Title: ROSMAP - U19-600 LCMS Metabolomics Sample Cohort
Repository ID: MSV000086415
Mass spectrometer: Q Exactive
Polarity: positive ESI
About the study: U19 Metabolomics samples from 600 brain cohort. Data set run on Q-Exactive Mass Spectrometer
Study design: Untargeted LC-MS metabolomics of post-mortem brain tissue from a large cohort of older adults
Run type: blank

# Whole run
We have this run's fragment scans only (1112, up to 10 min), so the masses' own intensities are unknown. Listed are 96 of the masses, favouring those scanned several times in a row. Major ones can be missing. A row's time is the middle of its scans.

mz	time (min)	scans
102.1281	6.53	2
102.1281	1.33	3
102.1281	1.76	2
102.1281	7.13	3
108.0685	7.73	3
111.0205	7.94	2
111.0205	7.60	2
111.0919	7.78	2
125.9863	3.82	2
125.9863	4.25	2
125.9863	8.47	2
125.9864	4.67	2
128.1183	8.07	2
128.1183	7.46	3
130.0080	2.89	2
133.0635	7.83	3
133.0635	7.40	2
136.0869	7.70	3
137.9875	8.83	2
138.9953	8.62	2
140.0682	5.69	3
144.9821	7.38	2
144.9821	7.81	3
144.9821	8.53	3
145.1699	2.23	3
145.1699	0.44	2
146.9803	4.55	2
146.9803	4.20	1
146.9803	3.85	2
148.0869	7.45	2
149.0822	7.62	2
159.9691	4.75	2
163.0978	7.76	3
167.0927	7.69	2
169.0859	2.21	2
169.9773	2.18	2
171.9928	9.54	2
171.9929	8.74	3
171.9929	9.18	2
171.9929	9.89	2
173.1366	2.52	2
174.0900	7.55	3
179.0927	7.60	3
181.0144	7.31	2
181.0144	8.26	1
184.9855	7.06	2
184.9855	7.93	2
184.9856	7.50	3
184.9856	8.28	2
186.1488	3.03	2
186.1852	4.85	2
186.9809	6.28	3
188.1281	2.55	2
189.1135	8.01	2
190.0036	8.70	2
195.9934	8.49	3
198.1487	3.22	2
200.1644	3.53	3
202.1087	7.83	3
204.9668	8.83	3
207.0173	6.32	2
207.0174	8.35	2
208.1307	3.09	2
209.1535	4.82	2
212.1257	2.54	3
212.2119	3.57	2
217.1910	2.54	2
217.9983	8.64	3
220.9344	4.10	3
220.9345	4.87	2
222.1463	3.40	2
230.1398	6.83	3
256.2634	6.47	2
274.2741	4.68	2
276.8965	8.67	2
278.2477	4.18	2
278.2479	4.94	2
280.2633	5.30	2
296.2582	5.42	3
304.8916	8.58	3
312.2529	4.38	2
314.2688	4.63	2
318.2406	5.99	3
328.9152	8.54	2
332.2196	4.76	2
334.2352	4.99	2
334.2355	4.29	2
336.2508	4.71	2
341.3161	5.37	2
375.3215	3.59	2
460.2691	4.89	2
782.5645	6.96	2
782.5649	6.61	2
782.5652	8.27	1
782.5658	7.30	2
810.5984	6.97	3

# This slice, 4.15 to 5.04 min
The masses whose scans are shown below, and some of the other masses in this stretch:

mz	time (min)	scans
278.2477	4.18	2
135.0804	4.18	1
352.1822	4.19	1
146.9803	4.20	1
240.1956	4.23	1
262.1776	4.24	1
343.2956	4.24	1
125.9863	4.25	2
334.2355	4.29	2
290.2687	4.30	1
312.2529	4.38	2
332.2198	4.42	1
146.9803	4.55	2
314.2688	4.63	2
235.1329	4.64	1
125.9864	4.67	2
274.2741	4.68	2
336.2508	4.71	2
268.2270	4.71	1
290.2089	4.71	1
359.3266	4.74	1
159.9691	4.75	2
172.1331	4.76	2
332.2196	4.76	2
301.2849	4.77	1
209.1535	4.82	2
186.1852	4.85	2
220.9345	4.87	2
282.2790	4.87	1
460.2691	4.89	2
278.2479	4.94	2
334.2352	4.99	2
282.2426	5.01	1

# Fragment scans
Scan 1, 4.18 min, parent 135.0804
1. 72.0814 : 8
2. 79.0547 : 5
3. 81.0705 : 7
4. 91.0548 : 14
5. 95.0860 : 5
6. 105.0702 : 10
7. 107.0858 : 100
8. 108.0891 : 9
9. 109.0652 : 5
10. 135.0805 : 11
Ion formula C9H11O+; adduct and structure open. Confidence 1.00.
Peak formulas, by exact mass: 135.0805 C9H11O+ (precursor) | 109.0652 C7H9O+ loss of C2H2 | 107.0858 C8H11+ loss of CO | 105.0702 C8H9+ loss of CH2O | 91.0548 C7H7+ loss of C2H4O | 81.0705 C6H9+ loss of C3H2O | 79.0547 C6H7+ loss of C3H4O

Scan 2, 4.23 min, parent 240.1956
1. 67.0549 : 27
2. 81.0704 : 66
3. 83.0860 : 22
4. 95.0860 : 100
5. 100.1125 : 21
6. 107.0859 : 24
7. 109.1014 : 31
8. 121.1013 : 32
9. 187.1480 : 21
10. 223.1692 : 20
Ion formula C14H26NO2+; adduct and structure open. Confidence 0.99.
Peak formulas, by exact mass: 223.1692 C14H23O2+ loss of NH3 | 187.1480 C14H19+ loss of 2 H2O + NH3 | 121.1013 C9H13+ | 109.1014 C8H13+ | 107.0859 C8H11+ | 95.0860 C7H11+ | 83.0860 C6H11+ | 81.0704 C6H9+ | 67.0549 C5H7+

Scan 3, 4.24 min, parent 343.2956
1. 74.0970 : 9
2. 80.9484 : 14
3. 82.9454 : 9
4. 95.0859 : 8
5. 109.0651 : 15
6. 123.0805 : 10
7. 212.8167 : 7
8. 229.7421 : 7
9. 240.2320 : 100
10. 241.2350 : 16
Ion formula C19H39N2O3+; adduct and structure open. Confidence 0.99.
Peak formulas, by exact mass: 240.2320 C15H30NO+ | 123.0805 C8H11O+ | 109.0651 C7H9O+ | 95.0859 C7H11+ | 74.0970 C4H12N+

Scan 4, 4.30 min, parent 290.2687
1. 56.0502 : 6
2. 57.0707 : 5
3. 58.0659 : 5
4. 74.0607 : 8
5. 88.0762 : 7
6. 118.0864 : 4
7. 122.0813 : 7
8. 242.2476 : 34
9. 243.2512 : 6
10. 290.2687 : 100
Ion formula C16H36NO3+; adduct and structure open. Confidence 0.99.
Peak formulas, by exact mass: 290.2687 C16H36NO3+ (precursor) | 242.2476 C15H32NO+ loss of CH4O2 | 122.0813 C4H12NO3+ | 118.0864 C5H12NO2+ | 88.0762 C4H10NO+ | 74.0607 C3H8NO+ | 58.0659 C3H8N+ | 57.0707 C4H9+ | 56.0502 C3H6N+

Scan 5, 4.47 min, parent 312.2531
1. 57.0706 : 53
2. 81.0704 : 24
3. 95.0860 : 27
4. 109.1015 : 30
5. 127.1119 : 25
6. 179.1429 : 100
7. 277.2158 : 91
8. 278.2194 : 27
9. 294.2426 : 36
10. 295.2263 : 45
Ion formula C18H34NO3+; adduct and structure open. Confidence 1.00.
Peak formulas, by exact mass: 295.2263 C18H31O3+ loss of NH3 | 294.2426 C18H32NO2+ loss of H2O | 277.2158 C18H29O2+ loss of H2O + NH3 | 179.1429 C12H19O+ | 127.1119 C8H15O+ | 109.1015 C8H13+ | 95.0860 C7H11+ | 81.0704 C6H9+ | 57.0706 C4H9+

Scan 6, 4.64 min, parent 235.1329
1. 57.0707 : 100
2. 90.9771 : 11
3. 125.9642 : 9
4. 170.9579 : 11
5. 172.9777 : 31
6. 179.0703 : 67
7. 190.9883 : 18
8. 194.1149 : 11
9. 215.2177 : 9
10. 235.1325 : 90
C14H19O3+; most likely C14H18O3 as [M+H]+. No structure assigned. Confidence 0.92.
Structure candidates for C14H18O3 [M+H]+, most likely first: 0.09 7-tert-butyl-5,8-dihydroxy-3,4-dihydro-2H-naphthalen-1-one, CC(C)(C)c1cc(O)c2c(c1O)C(=O)CCC2 | 0.04 1-(3-acetyl-5-tert-butyl-2-hydroxyphenyl)ethanone, CC(=O)c1cc(C(C)(C)C)cc(C(C)=O)c1O | 0.04 CC(C)(C)c1cc(C(=O)O)c(O)c2c1CCC2 | 0.83 not listed
Peak formulas, by exact mass: 235.1325 C14H19O3+ (precursor) | 179.0703 C10H11O3+ loss of C4H8 | 57.0707 C4H9+

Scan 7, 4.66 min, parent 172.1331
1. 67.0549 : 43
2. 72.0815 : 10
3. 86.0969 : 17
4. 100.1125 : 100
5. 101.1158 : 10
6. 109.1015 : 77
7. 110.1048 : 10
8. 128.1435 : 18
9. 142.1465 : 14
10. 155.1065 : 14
Ion formula C9H18NO2+; adduct and structure open. Confidence 1.00.
Peak formulas, by exact mass: 155.1065 C9H15O2+ loss of NH3 | 109.1015 C8H13+ loss of CH5NO2 | 67.0549 C5H7+

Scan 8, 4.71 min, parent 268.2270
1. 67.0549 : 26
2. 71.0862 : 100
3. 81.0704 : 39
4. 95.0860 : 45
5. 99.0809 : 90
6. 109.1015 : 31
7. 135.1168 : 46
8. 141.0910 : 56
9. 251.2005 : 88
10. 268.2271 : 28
Ion formula C16H30NO2+; adduct and structure open. Confidence 0.96.
Peak formulas, by exact mass: 268.2271 C16H30NO2+ (precursor) | 251.2005 C16H27O2+ loss of NH3 | 141.0910 C8H13O2+ | 135.1168 C10H15+ | 109.1015 C8H13+ | 99.0809 C6H11O+ | 95.0860 C7H11+ | 81.0704 C6H9+ | 71.0862 C5H11+ | 67.0549 C5H7+

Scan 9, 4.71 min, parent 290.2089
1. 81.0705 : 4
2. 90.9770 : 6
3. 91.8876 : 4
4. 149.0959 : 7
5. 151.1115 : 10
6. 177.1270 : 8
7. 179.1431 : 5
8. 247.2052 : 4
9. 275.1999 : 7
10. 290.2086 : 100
Ion formula C16H29NNaO2+; adduct and structure open. Another ion of the same compound would help confirm this. Confidence 0.94.
Peak formulas, by exact mass: 290.2086 C16H29NNaO2+ (precursor) | 179.1431 C12H19O+ | 177.1270 C12H17O+ | 151.1115 C10H15O+ | 149.0959 C10H13O+ | 81.0705 C6H9+

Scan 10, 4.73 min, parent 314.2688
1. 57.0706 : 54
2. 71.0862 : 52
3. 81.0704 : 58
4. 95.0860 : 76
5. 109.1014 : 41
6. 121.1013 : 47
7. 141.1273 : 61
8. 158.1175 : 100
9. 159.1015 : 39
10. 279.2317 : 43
Ion formula C18H36NO3+; adduct and structure open. Confidence 1.00.
Peak formulas, by exact mass: 279.2317 C18H31O2+ loss of H2O + NH3 | 159.1015 C8H15O3+ | 158.1175 C8H16NO2+ | 141.1273 C9H17O+ | 121.1013 C9H13+ | 109.1014 C8H13+ | 95.0860 C7H11+ | 81.0704 C6H9+ | 71.0862 C5H11+ | 57.0706 C4H9+

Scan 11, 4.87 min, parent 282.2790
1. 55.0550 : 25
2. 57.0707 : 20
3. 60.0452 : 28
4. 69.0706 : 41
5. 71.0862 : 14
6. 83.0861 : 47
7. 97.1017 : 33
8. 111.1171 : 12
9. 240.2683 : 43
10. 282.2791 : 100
Ion formula C18H36NO+; adduct and structure open. Confidence 1.00.
Peak formulas, by exact mass: 282.2791 C18H36NO+ (precursor) | 240.2683 C16H34N+ loss of C2H2O | 111.1171 C8H15+ | 97.1017 C7H13+ | 83.0861 C6H11+ | 71.0862 C5H11+ | 69.0706 C5H9+ | 60.0452 C2H6NO+ | 57.0707 C4H9+ | 55.0550 C4H7+

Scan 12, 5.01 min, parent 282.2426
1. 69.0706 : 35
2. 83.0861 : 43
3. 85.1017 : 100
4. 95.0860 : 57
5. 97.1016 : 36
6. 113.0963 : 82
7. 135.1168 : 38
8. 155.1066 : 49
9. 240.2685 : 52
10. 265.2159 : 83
Ion formula C17H32NO2+; adduct and structure open. Confidence 0.97.
Peak formulas, by exact mass: 265.2159 C17H29O2+ loss of NH3 | 155.1066 C9H15O2+ | 135.1168 C10H15+ | 113.0963 C7H13O+ | 97.1016 C7H13+ | 95.0860 C7H11+ | 85.1017 C6H13+ | 83.0861 C6H11+ | 69.0706 C5H9+

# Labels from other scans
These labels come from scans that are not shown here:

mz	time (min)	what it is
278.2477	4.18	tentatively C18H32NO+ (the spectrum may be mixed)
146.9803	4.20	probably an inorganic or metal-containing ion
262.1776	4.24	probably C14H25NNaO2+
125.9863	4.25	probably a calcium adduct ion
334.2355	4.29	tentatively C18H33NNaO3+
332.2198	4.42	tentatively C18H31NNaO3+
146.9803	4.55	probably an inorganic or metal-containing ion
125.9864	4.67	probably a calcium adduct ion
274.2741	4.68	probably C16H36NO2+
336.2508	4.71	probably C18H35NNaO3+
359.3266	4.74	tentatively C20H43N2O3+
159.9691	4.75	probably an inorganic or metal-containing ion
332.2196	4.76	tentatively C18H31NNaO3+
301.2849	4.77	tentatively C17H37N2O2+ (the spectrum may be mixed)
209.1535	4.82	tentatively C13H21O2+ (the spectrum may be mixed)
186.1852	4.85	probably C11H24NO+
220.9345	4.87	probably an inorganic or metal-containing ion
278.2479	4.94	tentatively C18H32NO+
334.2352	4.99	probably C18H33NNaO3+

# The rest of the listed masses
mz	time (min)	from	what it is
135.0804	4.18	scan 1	C9H11O+
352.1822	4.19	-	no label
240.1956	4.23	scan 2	C14H26NO2+
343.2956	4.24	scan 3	C19H39N2O3+
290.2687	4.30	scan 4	C16H36NO3+
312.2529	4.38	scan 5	C18H34NO3+
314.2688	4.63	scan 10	C18H36NO3+
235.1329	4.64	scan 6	probably C14H18O3 [M+H]+
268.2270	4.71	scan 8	C16H30NO2+
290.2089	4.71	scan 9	probably C16H29NNaO2+
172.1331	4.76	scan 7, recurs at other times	C9H18NO2+ (perhaps background, or a peak's tail)
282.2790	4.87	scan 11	C18H36NO+
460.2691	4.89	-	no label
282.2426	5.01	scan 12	C17H32NO2+